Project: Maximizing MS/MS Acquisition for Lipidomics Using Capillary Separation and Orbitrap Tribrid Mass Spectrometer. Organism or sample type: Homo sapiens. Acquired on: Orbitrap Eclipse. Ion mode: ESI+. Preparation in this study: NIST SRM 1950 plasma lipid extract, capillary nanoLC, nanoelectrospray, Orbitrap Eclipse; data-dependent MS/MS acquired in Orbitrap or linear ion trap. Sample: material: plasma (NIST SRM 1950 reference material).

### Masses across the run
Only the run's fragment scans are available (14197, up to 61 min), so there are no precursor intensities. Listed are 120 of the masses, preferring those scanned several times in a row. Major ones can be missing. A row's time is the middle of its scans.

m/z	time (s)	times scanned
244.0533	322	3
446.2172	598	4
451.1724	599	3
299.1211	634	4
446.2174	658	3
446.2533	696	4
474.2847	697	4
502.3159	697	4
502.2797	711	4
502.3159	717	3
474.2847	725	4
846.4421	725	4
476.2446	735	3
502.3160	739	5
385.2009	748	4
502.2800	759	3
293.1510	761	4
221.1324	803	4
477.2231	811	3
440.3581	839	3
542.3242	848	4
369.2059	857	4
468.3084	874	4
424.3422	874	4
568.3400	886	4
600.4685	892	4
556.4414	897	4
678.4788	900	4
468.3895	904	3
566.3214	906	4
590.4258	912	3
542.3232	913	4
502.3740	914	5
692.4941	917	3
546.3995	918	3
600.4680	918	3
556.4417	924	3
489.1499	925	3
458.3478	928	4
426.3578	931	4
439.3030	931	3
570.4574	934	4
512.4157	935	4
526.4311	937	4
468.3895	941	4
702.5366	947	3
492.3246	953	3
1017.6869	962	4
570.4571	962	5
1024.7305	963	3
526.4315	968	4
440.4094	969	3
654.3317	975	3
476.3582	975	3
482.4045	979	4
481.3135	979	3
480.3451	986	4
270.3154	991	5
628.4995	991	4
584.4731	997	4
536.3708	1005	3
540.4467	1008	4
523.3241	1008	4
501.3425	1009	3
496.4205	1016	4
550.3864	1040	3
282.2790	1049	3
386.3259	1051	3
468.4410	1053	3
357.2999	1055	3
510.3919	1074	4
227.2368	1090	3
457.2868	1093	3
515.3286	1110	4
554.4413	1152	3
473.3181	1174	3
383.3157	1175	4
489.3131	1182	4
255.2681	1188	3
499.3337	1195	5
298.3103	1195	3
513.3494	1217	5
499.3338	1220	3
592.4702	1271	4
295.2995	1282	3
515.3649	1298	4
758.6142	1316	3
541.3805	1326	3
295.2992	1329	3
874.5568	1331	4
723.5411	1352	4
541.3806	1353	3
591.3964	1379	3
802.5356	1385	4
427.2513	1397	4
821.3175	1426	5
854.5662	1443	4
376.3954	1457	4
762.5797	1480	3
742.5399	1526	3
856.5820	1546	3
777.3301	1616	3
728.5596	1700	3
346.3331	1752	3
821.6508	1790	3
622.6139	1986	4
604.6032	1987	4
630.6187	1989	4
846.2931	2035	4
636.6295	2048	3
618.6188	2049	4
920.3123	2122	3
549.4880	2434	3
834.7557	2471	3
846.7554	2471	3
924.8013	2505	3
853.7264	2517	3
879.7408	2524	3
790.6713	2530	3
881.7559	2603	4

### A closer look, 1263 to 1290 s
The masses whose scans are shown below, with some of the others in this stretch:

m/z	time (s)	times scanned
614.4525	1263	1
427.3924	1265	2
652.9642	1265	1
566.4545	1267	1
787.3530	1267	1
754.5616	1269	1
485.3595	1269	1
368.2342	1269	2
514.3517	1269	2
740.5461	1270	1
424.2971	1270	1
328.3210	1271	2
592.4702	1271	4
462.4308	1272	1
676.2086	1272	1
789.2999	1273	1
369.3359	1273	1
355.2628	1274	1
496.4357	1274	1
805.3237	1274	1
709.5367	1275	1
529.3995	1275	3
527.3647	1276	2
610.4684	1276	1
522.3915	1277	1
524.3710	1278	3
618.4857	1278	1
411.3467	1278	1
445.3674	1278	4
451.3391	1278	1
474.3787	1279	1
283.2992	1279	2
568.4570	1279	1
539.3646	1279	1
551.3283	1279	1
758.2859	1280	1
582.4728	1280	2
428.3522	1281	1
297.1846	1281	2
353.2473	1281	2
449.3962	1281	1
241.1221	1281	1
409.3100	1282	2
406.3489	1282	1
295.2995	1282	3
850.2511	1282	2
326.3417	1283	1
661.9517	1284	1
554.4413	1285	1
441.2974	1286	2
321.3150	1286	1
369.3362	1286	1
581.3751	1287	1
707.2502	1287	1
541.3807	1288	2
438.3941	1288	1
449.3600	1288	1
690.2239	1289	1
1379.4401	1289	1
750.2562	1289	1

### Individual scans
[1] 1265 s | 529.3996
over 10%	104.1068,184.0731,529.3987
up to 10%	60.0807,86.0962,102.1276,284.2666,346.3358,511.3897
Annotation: The ion is best explained as C32H53N2O4+.
Peak formulas, by exact mass: 104.1068: C5H14NO+ | 511.3897: C32H51N2O3+ | 529.3987: C32H53N2O4+ (precursor)

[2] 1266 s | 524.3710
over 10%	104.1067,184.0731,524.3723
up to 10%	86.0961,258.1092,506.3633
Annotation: Level 3: LPC 18:0 | C26H54NO7P | [M+H]+.
Peak formulas, by exact mass: 104.1067: C5H14NO+ | 184.0731: C5H15NO4P+ | 524.3723: C26H55NO7P+ (precursor)

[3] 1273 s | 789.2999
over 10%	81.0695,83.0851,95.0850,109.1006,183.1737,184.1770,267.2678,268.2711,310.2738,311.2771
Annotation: Small ions: 109.1006 C8H13+, 95.0850 C7H11+, 83.0851 C6H11+, 81.0695 C6H9+.

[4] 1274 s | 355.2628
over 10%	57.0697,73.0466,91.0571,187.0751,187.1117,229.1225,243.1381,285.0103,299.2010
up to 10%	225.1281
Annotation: Small ions: 57.0697 C4H9+.

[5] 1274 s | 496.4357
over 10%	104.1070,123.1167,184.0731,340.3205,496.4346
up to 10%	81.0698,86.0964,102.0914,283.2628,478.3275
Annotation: Formula only (level 4): ion C30H58NO4+; adduct uncertain.
Peak formulas, by exact mass: 86.0964: C5H12N+ | 104.1070: C5H14NO+ | 123.1167: C9H15+ | 283.2628: C18H35O2+ | 340.3205: C21H42NO2+ | 496.4346: C30H58NO4+ (precursor)

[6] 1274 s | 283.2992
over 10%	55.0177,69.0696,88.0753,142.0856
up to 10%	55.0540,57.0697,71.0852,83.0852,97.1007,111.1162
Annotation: Small ions: 97.1007 C7H13+, 83.0852 C6H11+, 69.0696 C5H9+, 57.0697 C4H9+, 55.0540 C4H7+, 55.0177 C3H3O+.

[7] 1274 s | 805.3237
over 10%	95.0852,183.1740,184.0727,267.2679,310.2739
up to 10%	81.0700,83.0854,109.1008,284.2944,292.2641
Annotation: Small ions: 109.1008 C8H13+, 95.0852 C7H11+, 81.0700 C6H9+.

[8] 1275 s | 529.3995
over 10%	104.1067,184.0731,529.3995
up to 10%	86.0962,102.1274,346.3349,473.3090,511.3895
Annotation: Level 4: C32H53N2O4+.
Peak formulas, by exact mass: 104.1067: C5H14NO+ | 511.3895: C32H51N2O3+ | 529.3995: C32H53N2O4+ (precursor)

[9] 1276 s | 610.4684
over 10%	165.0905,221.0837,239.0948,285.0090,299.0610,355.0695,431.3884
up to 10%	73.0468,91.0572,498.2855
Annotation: Likely formula C35H60O7 ([M+NH4]+, ion C35H64NO7+). Confidence 0.82.
Possible structures for C35H60O7 [M+NH4]+ (probability): Cc1c(C)c2c(c(C)c1OC1OC(CO)C(O)C(O)C1O)CCC(C)(CCCC(C)CCCC(C)CCCC(C)C)O2: 46% | Cc1c(C)c2c(c(C)c1OC1OC(C(O)CO)C(O)C1O)CCC(C)(CCCC(C)CCCC(C)CCCC(C)C)O2: 5% | Cc1c(C)c2c(c(C)c1OC(=O)OCC(O)C(C)(O)CO)CCC(C)(CCCC(C)CCCC(C)CCCC(C)C)O2: 3% | something else: 46%
Peak formulas, by exact mass: 165.0905: C10H13O2+ | 221.0837: C15H11NO+• | 431.3884: C29H51O2+

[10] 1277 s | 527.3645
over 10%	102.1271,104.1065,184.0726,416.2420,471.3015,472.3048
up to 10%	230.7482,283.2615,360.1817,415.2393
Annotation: Best ion formula, uncertain: C33H52O3P+. This scan alone may not settle the call. Much of the strong signal is not assigned to this ion.

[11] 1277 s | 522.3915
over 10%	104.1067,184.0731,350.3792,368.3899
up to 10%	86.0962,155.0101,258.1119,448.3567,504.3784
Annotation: Small ions: 104.1067 C5H14NO+, 86.0962 C5H12N+.

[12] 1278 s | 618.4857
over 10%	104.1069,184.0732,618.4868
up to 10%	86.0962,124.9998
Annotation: Ion formula C34H69NO6P+; adduct and structure open. Confidence 0.91. Likely class: Glycerophospholipids.
Peak formulas, by exact mass: 104.1069: C5H14NO+ | 184.0732: C5H15NO4P+ | 618.4868: C34H69NO6P+ (precursor)

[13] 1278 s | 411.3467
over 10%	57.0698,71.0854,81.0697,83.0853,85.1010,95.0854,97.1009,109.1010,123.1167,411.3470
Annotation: Best ion formula, uncertain: C25H47O4+.
Peak formulas, by exact mass: 57.0698: C4H9+ | 71.0854: C5H11+ | 81.0697: C6H9+ | 83.0853: C6H11+ | 85.1010: C6H13+ | 95.0854: C7H11+ | 97.1009: C7H13+ | 109.1010: C8H13+ | 123.1167: C9H15+ | 411.3470: C25H47O4+ (precursor)

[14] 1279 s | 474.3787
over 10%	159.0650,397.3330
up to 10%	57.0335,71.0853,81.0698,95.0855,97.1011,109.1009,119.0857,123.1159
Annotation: Best ion formula, uncertain: C26H52NO6+.
Peak formulas, by exact mass: 95.0855: C7H11+ | 97.1011: C7H13+ | 109.1009: C8H13+ | 159.0650: C7H11O4+

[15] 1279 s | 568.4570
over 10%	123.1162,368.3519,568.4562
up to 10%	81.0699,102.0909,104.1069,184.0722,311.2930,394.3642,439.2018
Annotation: Likely formula C33H61NO6 ([M+H]+, ion C33H62NO6+). Confidence 0.81.
Possible structures for C33H61NO6 [M+H]+ (probability): CCCCCCCCCCCCCCCCCC(=O)OCCN1C(C)(C)CC(OC(=O)CCC(=O)O)CC1(C)C (in silico): 21% | something else: 79%
Peak formulas, by exact mass: 102.0909: C5H12NO+ | 123.1162: C9H15+ | 311.2930: C20H39O2+ | 368.3519: C23H46NO2+ | 568.4562: C33H62NO6+ (precursor)

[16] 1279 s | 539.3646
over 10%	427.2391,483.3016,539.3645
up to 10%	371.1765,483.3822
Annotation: Losses from the precursor: C4H8 to 483.3016. Ranked ion formulas (unconfirmed): C34H52O3P+, score 0.19.

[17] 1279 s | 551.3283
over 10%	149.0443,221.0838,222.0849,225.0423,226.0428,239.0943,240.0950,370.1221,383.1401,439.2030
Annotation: Small ions: 149.0443 C5H9O5+.

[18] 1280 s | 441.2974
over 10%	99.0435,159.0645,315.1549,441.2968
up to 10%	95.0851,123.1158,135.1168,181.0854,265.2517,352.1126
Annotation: Ranked ion formulas (unconfirmed): C21H46O7P+, score 0.58; C26H42NaO4+, score 0.10. The first would be C21H45O7P as [M+H]+. Assuming C21H46O7P+: fragments: 315.1549 C12H28O7P+, 265.2517 C18H33O+, 181.0854 C10H13O3+, 159.0645 C7H11O4+, 135.1168 C10H15+, 123.1158 C9H15+, 99.0435 C5H7O2+, 95.0851 C7H11+.

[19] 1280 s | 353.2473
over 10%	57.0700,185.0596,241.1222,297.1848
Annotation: Ion formula C24H33O2+; adduct and structure open. Confidence 1.00.
Peak formulas, by exact mass: 57.0700: C4H9+ | 185.0596: C12H9O2+ | 241.1222: C16H17O2+ | 297.1848: C20H25O2+

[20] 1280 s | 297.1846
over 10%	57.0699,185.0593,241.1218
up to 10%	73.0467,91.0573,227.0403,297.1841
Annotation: Ion formula C20H25O2+; adduct and structure open. Confidence 0.97.
Peak formulas, by exact mass: 57.0699: C4H9+ | 185.0593: C12H9O2+ | 241.1218: C16H17O2+ | 297.1841: C20H25O2+ (precursor)

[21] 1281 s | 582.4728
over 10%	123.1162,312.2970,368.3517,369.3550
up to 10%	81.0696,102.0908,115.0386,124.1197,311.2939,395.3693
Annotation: Ion formula C34H64NO6+; adduct and structure open. This scan alone may not settle the call.

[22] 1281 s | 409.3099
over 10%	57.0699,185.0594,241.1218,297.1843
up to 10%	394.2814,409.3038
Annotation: Ion formula C28H41O2+; adduct and structure open. Confidence 0.94.
Peak formulas, by exact mass: 57.0699: C4H9+ | 185.0594: C12H9O2+ | 241.1218: C16H17O2+ | 297.1843: C20H25O2+

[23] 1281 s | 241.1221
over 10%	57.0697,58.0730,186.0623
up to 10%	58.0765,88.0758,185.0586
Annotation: Ion formula C16H17O2+; adduct and structure open. Possibly formed in the source. Confidence 0.92.
Peak formulas, by exact mass: 57.0697: C4H9+

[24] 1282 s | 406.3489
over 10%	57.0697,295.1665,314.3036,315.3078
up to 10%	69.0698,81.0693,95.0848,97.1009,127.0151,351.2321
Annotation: Small ions: 97.1009 C7H13+, 95.0848 C7H11+, 81.0693 C6H9+, 69.0698 C5H9+, 57.0697 C4H9+. Ranked ion formulas (unconfirmed): C26H48NS+, score 0.19.

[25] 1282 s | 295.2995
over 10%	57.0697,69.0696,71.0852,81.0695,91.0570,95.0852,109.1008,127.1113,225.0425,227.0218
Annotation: Likely formula C20H38O ([M+H]+, ion C20H39O+). Much of the strong signal is not assigned to this ion.

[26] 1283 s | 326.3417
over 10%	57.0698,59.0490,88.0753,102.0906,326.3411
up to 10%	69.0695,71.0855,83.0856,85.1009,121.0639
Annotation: Tentatively henicosanamide, CCCCCCCCCCCCCCCCCCCCC(N)=O or a related isomer (C21H43NO, [M+H]+). Confidence 0.51. Likely class: Fatty Acyls.
Peak formulas, by exact mass: 57.0698: C4H9+ | 59.0490: C3H7O+ | 69.0695: C5H9+ | 71.0855: C5H11+ | 83.0856: C6H11+ | 85.1009: C6H13+ | 88.0753: C4H10NO+ | 102.0906: C5H12NO+ | 326.3411: C21H44NO+ (precursor)

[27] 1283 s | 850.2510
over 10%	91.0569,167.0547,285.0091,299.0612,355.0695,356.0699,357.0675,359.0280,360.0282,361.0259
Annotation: Reads as siloxane background ion. Confidence 0.95.

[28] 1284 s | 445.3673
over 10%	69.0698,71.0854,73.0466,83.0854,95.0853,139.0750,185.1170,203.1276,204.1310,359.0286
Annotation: Small ions: 139.0750 C8H11O2+, 95.0853 C7H11+, 83.0854 C6H11+, 71.0854 C5H11+, 69.0698 C5H9+.

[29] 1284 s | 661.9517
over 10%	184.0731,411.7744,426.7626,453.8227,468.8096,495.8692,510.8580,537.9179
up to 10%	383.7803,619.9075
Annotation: Reads as inorganic or metal-containing ion. Confidence 0.65.

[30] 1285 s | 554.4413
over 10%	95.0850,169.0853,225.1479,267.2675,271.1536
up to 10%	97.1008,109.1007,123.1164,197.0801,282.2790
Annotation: Likely formula C32H56O6 ([M+NH4]+, ion C32H60NO6+). Confidence 0.99.
Peak formulas, by exact mass: 95.0850: C7H11+ | 97.1008: C7H13+ | 109.1007: C8H13+ | 123.1164: C9H15+ | 169.0853: C9H13O3+ | 197.0801: C10H13O4+ | 225.1479: C13H21O3+ | 267.2675: C18H35O+ | 271.1536: C14H23O5+ | 282.2790: C18H36NO+

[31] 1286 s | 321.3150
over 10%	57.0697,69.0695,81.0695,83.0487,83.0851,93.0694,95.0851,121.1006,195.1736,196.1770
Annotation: Best ion formula, uncertain: C22H41O+. Confidence 0.80.
Peak formulas, by exact mass: 57.0697: C4H9+ | 69.0695: C5H9+ | 81.0695: C6H9+ | 83.0487: C5H7O+ | 83.0851: C6H11+ | 93.0694: C7H9+ | 95.0851: C7H11+ | 121.1006: C9H13+ | 195.1736: C13H23O+

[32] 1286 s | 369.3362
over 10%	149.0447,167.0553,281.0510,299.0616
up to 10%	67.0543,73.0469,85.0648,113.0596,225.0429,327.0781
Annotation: Small ions: 113.0596 C6H9O2+, 85.0648 C5H9O+, 67.0543 C5H7+.

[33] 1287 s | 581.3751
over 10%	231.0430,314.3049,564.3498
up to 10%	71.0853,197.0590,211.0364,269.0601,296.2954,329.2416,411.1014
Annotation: Ranked ion formulas (unconfirmed): C26H53N4O10+, score 0.36.

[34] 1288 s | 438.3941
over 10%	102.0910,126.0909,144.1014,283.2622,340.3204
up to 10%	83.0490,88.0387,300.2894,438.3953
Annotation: Best ion formula, uncertain: C27H52NO3+. Confidence 0.73.
Possible structures for C27H51NO3 [M+H]+ (probability): CCCCCCCCCCCCCCCC(=O)OCCN1C(C)(C)CC(=O)CC1(C)C (in silico): 13% | something else: 87%
Peak formulas, by exact mass: 102.0910: C5H12NO+ | 126.0909: C7H12NO+ | 144.1014: C7H14NO2+ | 283.2622: C18H35O2+ | 340.3204: C21H42NO2+ | 438.3953: C27H52NO3+ (precursor)

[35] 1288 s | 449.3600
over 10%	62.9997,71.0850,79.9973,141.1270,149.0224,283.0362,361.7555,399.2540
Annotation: Best ion formula, uncertain: C26H50NaO4+. This ion alone may not settle the call.

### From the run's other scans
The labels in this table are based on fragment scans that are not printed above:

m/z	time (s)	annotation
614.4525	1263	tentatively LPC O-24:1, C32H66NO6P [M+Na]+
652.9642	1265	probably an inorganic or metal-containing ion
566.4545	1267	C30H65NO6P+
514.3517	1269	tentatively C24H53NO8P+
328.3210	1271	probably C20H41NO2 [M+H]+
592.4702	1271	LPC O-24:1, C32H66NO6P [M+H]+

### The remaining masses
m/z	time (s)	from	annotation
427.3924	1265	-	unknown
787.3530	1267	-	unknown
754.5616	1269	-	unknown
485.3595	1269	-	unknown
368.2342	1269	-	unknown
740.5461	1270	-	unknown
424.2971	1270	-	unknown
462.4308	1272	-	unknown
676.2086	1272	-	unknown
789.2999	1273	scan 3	unknown
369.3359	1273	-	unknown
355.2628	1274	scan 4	unknown
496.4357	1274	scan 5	C30H58NO4+
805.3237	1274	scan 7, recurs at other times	unknown (perhaps background, or a peak's tail)
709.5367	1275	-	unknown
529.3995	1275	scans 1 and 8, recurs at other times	C32H53N2O4+ (perhaps background, or a peak's tail)
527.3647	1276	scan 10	tentatively C33H52O3P+ (the spectrum may be mixed)
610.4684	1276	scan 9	probably C35H60O7 [M+NH4]+
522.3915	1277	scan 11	unknown
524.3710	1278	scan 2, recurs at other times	LPC 18:0, C26H54NO7P [M+H]+ (perhaps background, or a peak's tail)
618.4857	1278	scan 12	C34H69NO6P+
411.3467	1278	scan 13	tentatively C25H47O4+
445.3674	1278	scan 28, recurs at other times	unknown (perhaps background, or a peak's tail)
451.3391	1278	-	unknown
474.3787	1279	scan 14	tentatively C26H52NO6+
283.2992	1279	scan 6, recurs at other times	unknown (perhaps background, or a peak's tail)
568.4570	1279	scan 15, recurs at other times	probably C33H61NO6 [M+H]+ (perhaps background, or a peak's tail)
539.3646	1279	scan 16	unknown
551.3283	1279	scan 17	unknown
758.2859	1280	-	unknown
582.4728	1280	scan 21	probably C34H64NO6+
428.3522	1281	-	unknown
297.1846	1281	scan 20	C20H25O2+
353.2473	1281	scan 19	C24H33O2+
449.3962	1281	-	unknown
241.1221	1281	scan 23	probably C16H17O2+
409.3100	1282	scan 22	C28H41O2+
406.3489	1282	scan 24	unknown
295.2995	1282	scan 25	probably C20H38O [M+H]+ (the spectrum may be mixed)
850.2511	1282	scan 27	probably a siloxane background ion
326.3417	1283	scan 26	tentatively henicosanamide or an isomer, C21H43NO [M+H]+, usually a lab contaminant
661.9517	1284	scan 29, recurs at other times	probably an inorganic or metal-containing ion (perhaps background, or a peak's tail)
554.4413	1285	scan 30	probably C32H56O6 [M+NH4]+
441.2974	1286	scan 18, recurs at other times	unknown (perhaps background, or a peak's tail)
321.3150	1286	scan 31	tentatively C22H41O+
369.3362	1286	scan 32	unknown
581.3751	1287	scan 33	unknown
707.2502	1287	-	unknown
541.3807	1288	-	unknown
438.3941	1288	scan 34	tentatively C27H52NO3+
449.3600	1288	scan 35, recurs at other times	tentatively C26H50NaO4+ (perhaps background, or a peak's tail)
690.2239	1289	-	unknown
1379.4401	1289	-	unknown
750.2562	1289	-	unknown